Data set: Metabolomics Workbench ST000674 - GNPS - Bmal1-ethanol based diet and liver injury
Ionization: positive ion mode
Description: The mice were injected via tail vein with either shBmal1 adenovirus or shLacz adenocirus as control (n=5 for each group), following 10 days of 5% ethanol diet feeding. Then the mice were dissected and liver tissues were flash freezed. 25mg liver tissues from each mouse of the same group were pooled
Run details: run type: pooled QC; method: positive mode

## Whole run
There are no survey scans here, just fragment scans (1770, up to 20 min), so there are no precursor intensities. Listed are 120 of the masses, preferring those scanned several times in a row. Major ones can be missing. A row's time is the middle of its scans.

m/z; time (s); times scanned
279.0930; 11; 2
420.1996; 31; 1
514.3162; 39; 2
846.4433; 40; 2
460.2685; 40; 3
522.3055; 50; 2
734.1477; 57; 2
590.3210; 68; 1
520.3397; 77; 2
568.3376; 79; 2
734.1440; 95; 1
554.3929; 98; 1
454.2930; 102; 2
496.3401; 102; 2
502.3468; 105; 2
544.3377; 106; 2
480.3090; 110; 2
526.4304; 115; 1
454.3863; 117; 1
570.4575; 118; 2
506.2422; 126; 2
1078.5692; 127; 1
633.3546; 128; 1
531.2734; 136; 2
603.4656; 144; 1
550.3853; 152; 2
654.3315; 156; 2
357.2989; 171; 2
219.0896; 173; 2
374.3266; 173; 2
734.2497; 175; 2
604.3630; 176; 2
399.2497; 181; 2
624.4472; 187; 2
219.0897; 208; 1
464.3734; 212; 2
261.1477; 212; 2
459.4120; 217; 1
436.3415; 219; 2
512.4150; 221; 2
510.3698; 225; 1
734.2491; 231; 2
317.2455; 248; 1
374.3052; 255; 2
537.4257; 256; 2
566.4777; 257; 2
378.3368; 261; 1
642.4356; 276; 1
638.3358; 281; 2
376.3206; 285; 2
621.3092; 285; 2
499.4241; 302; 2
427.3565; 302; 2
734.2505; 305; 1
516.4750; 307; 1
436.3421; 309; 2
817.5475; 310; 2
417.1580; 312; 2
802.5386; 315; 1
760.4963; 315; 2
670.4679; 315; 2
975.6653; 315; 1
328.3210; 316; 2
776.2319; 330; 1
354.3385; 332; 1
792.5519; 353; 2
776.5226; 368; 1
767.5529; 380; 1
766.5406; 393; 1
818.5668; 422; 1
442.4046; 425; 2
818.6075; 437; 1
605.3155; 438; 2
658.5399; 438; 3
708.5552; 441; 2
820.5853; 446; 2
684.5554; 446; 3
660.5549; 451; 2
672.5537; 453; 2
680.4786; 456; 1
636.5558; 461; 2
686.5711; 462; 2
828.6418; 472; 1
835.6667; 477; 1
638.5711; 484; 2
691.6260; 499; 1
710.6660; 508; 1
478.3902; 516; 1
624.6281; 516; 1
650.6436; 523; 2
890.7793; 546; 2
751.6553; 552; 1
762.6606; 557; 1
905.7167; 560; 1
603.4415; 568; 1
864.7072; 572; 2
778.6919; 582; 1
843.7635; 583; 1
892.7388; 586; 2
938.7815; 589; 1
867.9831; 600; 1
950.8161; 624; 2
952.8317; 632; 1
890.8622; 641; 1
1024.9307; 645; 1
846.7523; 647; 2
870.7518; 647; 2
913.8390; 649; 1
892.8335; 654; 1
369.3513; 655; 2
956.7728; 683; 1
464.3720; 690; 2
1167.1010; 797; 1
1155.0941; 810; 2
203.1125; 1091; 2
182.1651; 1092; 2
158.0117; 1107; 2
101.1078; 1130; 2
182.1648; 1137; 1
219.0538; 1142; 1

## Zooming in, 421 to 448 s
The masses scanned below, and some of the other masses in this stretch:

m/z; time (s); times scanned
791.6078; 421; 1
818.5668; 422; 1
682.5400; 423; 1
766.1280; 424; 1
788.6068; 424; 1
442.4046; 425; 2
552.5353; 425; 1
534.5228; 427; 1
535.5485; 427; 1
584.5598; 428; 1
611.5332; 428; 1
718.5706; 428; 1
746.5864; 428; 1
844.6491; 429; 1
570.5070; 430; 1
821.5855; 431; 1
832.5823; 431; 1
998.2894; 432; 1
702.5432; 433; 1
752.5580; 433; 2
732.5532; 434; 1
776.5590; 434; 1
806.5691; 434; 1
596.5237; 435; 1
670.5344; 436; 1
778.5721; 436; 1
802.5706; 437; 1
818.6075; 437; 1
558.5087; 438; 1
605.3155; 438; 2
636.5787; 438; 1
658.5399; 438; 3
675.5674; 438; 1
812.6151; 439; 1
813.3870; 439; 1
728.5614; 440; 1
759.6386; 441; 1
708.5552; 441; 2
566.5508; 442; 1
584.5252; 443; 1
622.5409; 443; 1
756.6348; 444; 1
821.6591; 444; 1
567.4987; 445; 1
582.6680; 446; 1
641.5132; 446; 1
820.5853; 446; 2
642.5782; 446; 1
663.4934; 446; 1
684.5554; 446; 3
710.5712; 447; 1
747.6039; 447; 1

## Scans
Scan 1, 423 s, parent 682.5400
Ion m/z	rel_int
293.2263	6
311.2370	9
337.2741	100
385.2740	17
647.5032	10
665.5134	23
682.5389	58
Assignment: Lipid: DG 18:2_22:6 (C43H68O5, [M+NH4]+). Chain lengths come from the fragments; sn-positions and double-bond positions are open.
Annotated peaks:
- 293.2263 C22H29+
- 311.2370 C22H31O+
- 337.2741 C21H37O3+
- 385.2740 C25H37O3+
- 647.5032 C43H67O4+ (H2O + NH3 lost)
- 665.5134 C43H69O5+ (NH3 lost)
- 682.5389 precursor

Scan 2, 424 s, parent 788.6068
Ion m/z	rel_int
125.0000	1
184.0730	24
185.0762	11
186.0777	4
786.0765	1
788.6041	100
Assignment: The ion is C44H85NO8P+. Class: Glycerophospholipids. The selected precursor is its M+2 isotope peak.

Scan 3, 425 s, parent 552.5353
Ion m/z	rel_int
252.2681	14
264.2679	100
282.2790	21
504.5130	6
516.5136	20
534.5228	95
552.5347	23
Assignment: Fragments are those of a ceramide. Mass fits Cer 18:1;O2/17:0, C35H69NO3, as [M+H]+.
Annotated peaks:
- 252.2681 C17H34N+
- 264.2679 C18H34N+
- 282.2790 C18H36NO+
- 504.5130 C34H66NO+ (CH4O2 lost)
- 516.5136 C35H66NO+ (2 H2O lost)
- 534.5228 C35H68NO2+ (H2O lost)
- 552.5347 precursor

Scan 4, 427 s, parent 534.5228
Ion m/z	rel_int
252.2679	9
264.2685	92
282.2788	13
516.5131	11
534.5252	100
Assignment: Comes out with scan 3, and together they fit one molecule, C35H69NO3, as [M+H]+ there and [M+H-H2O]+ here. So this ion is probably C35H68NO2+.
Annotated peaks:
- 252.2679 C17H34N+
- 264.2685 C18H34N+
- 282.2788 C18H36NO+
- 516.5131 C35H66NO+ (H2O lost)
- 534.5252 precursor

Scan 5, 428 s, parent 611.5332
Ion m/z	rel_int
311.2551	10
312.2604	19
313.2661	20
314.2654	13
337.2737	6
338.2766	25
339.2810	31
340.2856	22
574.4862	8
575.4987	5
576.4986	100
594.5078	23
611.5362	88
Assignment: Best ion formula, uncertain: C36H71N2O5+. This ion alone may not settle the call.
Annotated peaks:
- 313.2661 C21H33N2+
- 337.2737 C21H37O3+
- 340.2856 C20H38NO3+
- 576.4986 C36H66NO4+ (H2O + NH3 lost)
- 594.5078 C36H68NO5+ (NH3 lost)
- 611.5362 precursor

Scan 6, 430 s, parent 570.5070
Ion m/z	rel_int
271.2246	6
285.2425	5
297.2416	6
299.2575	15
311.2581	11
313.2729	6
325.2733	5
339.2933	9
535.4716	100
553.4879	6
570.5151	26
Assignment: Likely formula C34H64O5 ([M+NH4]+, ion C34H68NO5+).
Annotated peaks:
- 285.2425 C17H33O3+
- 297.2416 C18H33O3+
- 299.2575 C18H35O3+
- 311.2581 C19H35O3+
- 313.2729 C19H37O3+
- 325.2733 C20H37O3+
- 535.4716 C34H63O4+ (H2O + NH3 lost)
- 570.5151 precursor

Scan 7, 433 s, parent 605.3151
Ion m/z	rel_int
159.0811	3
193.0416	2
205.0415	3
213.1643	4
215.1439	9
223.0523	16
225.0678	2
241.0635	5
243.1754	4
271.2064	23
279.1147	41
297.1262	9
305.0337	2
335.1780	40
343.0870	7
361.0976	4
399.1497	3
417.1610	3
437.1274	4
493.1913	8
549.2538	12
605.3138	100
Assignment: Level 3: C33H50O6P2 | [M+H]+ | Bis (2,4-di-tert-butylphenyl) pentaerythritol diphosphite or isomer | CC(C)(C)c1ccc(OP2OCC3(CO2)COP(Oc2ccc(C(C)(C)C)cc2C(C)(C)C)OC3)c(C(C)(C)C)c1.
Annotated peaks:
- 159.0811 C11H11O+
- 213.1643 C16H21+
- 215.1439 C15H19O+
- 223.0523 C11H12O3P+
- 243.1754 C17H23O+
- 271.2064 C19H27O+
- 279.1147 C15H20O3P+
- 335.1780 C19H28O3P+
- 605.3138 precursor

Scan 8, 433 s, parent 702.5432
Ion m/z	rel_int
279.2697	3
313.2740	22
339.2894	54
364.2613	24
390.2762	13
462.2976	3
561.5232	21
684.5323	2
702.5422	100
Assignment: Likely formula C39H76NO7P ([M+H]+, ion C39H77NO7P+).
Annotated peaks:
- 279.2697 C19H35O+
- 313.2740 C19H37O3+
- 339.2894 C21H39O3+
- 364.2613 C18H39NO4P+
- 390.2762 C20H41NO4P+
- 462.2976 C23H45NO6P+
- 561.5232 C37H69O3+ (C2H8NO4P lost)
- 684.5323 C39H75NO6P+ (H2O lost)
- 702.5422 precursor

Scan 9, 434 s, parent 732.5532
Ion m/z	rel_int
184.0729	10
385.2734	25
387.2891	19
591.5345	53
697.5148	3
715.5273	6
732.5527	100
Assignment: The ion is C40H79NO8P+.
Annotated peaks:
- 184.0729 C5H15NO4P+
- 387.2891 C25H39O3+
- 591.5345 C38H71O4+ (C2H8NO4P lost)
- 697.5148 C40H74O7P+ (H2O + NH3 lost)
- 715.5273 C40H76O8P+ (NH3 lost)
- 732.5527 precursor

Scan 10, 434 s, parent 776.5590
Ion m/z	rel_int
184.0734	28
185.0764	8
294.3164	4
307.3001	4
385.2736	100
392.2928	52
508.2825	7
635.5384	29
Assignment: The ion is C45H79NO7P+.
Annotated peaks:
- 184.0734 C5H15NO4P+
- 294.3164 C20H40N+
- 307.3001 C21H39O+
- 508.2825 C27H43NO6P+

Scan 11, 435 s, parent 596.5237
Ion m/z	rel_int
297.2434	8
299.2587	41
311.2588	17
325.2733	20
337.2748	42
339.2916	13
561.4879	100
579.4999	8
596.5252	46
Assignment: Lipid: DG 33:2 (C36H66O5, [M+NH4]+).
Annotated peaks:
- 297.2434 C18H33O3+
- 299.2587 C18H35O3+
- 311.2588 C19H35O3+
- 325.2733 C20H37O3+
- 337.2748 C21H37O3+
- 339.2916 C21H39O3+
- 561.4879 C36H65O4+ (H2O + NH3 lost)
- 579.4999 C36H67O5+ (NH3 lost)
- 596.5252 precursor

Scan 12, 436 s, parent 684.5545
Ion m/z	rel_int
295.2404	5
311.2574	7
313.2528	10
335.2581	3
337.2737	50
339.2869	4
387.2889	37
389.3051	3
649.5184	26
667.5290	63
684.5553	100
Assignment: Fragments are those of a diacylglycerol. Mass fits DG 18:2_22:5, C43H70O5, as [M+NH4]+. Chain lengths come from the fragments; sn-positions and double-bond positions are open.
Annotated peaks:
- 295.2404 C22H31+
- 311.2574 C19H35O3+
- 313.2528 C22H33O+
- 335.2581 C21H35O3+
- 337.2737 C21H37O3+
- 387.2889 C25H39O3+
- 389.3051 C25H41O3+
- 649.5184 C43H69O4+ (H2O + NH3 lost)
- 667.5290 C43H71O5+ (NH3 lost)
- 684.5553 precursor

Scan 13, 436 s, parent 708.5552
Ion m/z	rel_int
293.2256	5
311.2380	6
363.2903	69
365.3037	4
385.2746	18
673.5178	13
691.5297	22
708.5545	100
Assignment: diacylglycerol; DG 20:3_22:6; C45H70O5; [M+NH4]+. Double-bond positions are not determined.
Annotated peaks:
- 293.2256 C22H29+
- 311.2380 C22H31O+
- 363.2903 C23H39O3+
- 365.3037 C23H41O3+
- 385.2746 C25H37O3+
- 673.5178 C45H69O4+ (H2O + NH3 lost)
- 691.5297 C45H71O5+ (NH3 lost)
- 708.5545 precursor

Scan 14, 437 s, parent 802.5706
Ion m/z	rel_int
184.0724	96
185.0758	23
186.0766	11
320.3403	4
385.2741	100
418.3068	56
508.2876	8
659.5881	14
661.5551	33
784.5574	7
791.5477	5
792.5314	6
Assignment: The ion is C47H81NO7P+. Class: Glycerophospholipids.
Annotated peaks:
- 184.0724 C5H15NO4P+
- 418.3068 C22H45NO4P+
- 661.5551 C45H73O3+ (C2H8NO4P lost)

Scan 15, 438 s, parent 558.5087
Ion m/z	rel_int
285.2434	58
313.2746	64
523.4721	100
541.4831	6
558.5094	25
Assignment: Fragments are those of a diacylglycerol. Mass fits DG 14:0_16:0, C33H64O5, as [M+NH4]+. The spectrum gives chain length, not branching or attachment site.
Annotated peaks:
- 285.2434 C17H33O3+
- 313.2746 C19H37O3+
- 523.4721 C33H63O4+ (H2O + NH3 lost)
- 541.4831 C33H65O5+ (NH3 lost)
- 558.5094 precursor

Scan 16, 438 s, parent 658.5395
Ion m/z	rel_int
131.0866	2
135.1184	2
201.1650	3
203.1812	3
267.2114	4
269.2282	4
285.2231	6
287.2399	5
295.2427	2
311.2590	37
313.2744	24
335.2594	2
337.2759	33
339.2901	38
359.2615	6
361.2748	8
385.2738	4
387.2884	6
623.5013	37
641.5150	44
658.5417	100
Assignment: Lipid: DG 38:6 (C41H68O5, [M+NH4]+). Sum composition; the individual chains are not resolved.
Annotated peaks:
- 131.0866 C10H11+
- 201.1650 C15H21+
- 267.2114 C20H27+
- 269.2282 C20H29+
- 285.2231 C20H29O+
- 295.2427 C22H31+
- 311.2590 C19H35O3+
- 313.2744 C19H37O3+
- 335.2594 C21H35O3+
- 337.2759 C21H37O3+
- 339.2901 C21H39O3+
- 359.2615 C26H33N+•
- 361.2748 C23H37O3+
- 385.2738 C25H37O3+
- 387.2884 C25H39O3+
- 623.5013 C41H67O4+ (H2O + NH3 lost)
- 641.5150 C41H69O5+ (NH3 lost)
- 658.5417 precursor

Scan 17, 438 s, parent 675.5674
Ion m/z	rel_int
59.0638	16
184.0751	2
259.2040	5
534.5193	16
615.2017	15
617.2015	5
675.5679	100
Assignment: The ion is C41H75N2O5+. This ion alone may not settle the call.

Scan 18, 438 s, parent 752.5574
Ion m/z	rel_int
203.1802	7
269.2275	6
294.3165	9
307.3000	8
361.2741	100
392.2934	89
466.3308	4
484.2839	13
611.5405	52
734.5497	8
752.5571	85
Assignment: Lipid PE O-38:5 (C43H78NO7P, [M+H]+); chains and positions are not fixed.
Annotated peaks:
- 203.1802 C15H23+
- 269.2275 C20H29+
- 294.3165 C20H40N+
- 307.3000 C21H39O+
- 361.2741 C23H37O3+
- 466.3308 C23H49NO6P+
- 484.2839 C25H43NO6P+
- 611.5405 C41H71O3+ (C2H8NO4P lost)
- 734.5497 C43H77NO6P+ (H2O lost)
- 752.5571 precursor

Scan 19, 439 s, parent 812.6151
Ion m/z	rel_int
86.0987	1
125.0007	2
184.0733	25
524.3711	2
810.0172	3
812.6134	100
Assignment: Lipid: PC 38:3 (C46H86NO8P, [M+H]+).
Annotated peaks:
- 125.0007 C2H6O4P+
- 184.0733 C5H15NO4P+
- 524.3711 C26H55NO7P+
- 812.6134 precursor

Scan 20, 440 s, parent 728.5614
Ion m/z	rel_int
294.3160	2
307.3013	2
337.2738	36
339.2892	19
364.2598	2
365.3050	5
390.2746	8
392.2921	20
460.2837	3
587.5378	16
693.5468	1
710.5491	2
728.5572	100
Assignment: Lipid PE O-36:3 (C41H78NO7P, [M+H]+); chains and positions are not fixed.
Annotated peaks:
- 294.3160 C20H40N+
- 307.3013 C21H39O+
- 337.2738 C21H37O3+
- 339.2892 C21H39O3+
- 364.2598 C18H39NO4P+
- 365.3050 C23H41O3+
- 390.2746 C20H41NO4P+
- 392.2921 C20H43NO4P+
- 460.2837 C23H43NO6P+
- 587.5378 C39H71O3+ (C2H8NO4P lost)
- 710.5491 C41H77NO6P+ (H2O lost)
- 728.5572 precursor

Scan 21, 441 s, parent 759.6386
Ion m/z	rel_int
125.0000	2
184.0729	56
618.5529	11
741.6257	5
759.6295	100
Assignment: SM 38:1;O2, C43H87N2O6P, [M+H]+; sphingomyelin by its class-specific fragments. Only the total of carbons and double bonds is known.
Annotated peaks:
- 125.0000 C2H6O4P+
- 184.0729 C5H15NO4P+
- 741.6257 C43H86N2O5P+ (H2O lost)
- 759.6295 precursor

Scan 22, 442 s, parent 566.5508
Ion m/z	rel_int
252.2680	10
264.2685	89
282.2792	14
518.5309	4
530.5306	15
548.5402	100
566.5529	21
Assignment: Cer 18:1;O2/18:0, C36H71NO3, [M+H]+; ceramide by its class-specific fragments.
Annotated peaks:
- 252.2680 C17H34N+
- 264.2685 C18H34N+
- 282.2792 C18H36NO+
- 518.5309 C35H68NO+ (CH4O2 lost)
- 530.5306 C36H68NO+ (2 H2O lost)
- 548.5402 C36H70NO2+ (H2O lost)
- 566.5529 precursor

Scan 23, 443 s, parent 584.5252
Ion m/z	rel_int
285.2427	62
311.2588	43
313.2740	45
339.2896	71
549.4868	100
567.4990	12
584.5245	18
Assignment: Lipid: DG 32:1 (C35H66O5, [M+NH4]+).
Annotated peaks:
- 285.2427 C17H33O3+
- 311.2588 C19H35O3+
- 313.2740 C19H37O3+
- 339.2896 C21H39O3+
- 549.4868 C35H65O4+ (H2O + NH3 lost)
- 567.4990 C35H67O5+ (NH3 lost)
- 584.5245 precursor

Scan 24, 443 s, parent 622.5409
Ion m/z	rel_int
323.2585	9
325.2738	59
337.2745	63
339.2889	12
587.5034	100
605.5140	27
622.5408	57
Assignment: Lipid: DG 17:1_18:2 (C38H68O5, [M+NH4]+).
Annotated peaks:
- 323.2585 C20H35O3+
- 325.2738 C20H37O3+
- 337.2745 C21H37O3+
- 339.2889 C21H39O3+
- 587.5034 C38H67O4+ (H2O + NH3 lost)
- 605.5140 C38H69O5+ (NH3 lost)
- 622.5408 precursor

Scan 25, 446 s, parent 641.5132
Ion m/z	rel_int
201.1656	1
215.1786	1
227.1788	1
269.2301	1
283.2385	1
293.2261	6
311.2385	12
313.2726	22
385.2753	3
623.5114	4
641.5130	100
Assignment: Likely formula C41H68O5 ([M+H]+, ion C41H69O5+).
Annotated peaks:
- 215.1786 C16H23+
- 227.1788 C17H23+
- 293.2261 C22H29+
- 311.2385 C22H31O+
- 313.2726 C19H37O3+
- 385.2753 C25H37O3+
- 641.5130 precursor

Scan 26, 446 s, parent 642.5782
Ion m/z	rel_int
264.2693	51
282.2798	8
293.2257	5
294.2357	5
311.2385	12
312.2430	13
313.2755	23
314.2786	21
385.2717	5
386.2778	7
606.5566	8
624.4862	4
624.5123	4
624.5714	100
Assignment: Best ion formula, uncertain: C42H76NO3+.
Annotated peaks:
- 264.2693 C18H34N+
- 282.2798 C18H36NO+
- 293.2257 C22H29+
- 311.2385 C22H31O+
- 312.2430 C22H32O+•
- 313.2755 C19H37O3+
- 624.5714 C42H74NO2+ (H2O lost)

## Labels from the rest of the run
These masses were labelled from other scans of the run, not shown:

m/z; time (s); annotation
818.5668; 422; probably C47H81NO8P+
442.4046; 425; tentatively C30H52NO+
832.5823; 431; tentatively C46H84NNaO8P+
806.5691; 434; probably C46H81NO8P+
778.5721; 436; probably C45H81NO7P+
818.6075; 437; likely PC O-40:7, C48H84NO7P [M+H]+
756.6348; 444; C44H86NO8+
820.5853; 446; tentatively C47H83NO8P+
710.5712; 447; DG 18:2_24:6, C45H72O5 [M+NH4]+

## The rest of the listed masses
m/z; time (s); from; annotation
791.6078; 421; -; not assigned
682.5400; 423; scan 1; DG 18:2_22:6, C43H68O5 [M+NH4]+
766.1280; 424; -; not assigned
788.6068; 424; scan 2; perhaps an isotope peak of C44H85NO8P+
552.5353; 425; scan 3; Cer 18:1;O2/17:0, C35H69NO3 [M+H]+
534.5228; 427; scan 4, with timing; probably [M+H-H2O]+ of the molecule that gives 552.5353 (Cer 18:1;O2/17:0)
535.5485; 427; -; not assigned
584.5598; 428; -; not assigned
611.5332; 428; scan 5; tentatively C36H71N2O5+
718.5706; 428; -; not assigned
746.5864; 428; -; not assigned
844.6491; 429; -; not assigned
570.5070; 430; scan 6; probably C34H64O5 [M+NH4]+
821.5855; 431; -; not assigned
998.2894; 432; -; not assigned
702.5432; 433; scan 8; probably C39H76NO7P [M+H]+
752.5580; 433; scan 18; PE O-38:5, C43H78NO7P [M+H]+
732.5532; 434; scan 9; C40H79NO8P+
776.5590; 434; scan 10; C45H79NO7P+
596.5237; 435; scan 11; DG 33:2, C36H66O5 [M+NH4]+
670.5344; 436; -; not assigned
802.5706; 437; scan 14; C47H81NO7P+
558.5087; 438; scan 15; DG 14:0_16:0, C33H64O5 [M+NH4]+
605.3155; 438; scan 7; tentatively Bis (2,4-di-tert-butylphenyl) pentaerythritol diphosphite or an isomer, C33H50O6P2 [M+H]+, usually a lab contaminant
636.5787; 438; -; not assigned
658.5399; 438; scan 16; DG 38:6, C41H68O5 [M+NH4]+
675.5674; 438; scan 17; probably C41H75N2O5+
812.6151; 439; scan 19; PC 38:3, C46H86NO8P [M+H]+
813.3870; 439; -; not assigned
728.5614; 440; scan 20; PE O-36:3, C41H78NO7P [M+H]+
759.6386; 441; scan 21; SM 38:1;O2, C43H87N2O6P [M+H]+
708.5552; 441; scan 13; DG 20:3_22:6, C45H70O5 [M+NH4]+
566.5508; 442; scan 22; Cer 18:1;O2/18:0, C36H71NO3 [M+H]+
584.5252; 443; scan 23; DG 32:1, C35H66O5 [M+NH4]+
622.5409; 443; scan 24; DG 17:1_18:2, C38H68O5 [M+NH4]+
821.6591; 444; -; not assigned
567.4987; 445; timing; probably [M+H]+ of the molecule that gives 584.5252 (DG 32:1)
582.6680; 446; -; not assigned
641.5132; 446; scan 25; probably C41H68O5 [M+H]+
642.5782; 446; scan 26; tentatively C42H76NO3+
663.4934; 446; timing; probably [M+Na]+ of the molecule that gives 641.5132 (C41H68O5)
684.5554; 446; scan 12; DG 18:2_22:5, C43H70O5 [M+NH4]+
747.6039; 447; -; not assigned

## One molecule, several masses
- At 425 s, 2 masses probably come from one molecule, Cer 18:1;O2/17:0 (C35H69NO3): 552.5353 [M+H]+ and 534.5228 [M+H-H2O]+.
- At 443 s, 2 masses probably come from one molecule, DG 32:1 (C35H66O5): 584.5252 [M+NH4]+ and 567.4987 [M+H]+.
- At 446 s, 2 masses probably come from one molecule, C41H68O5: 641.5132 [M+H]+ and 663.4934 [M+Na]+.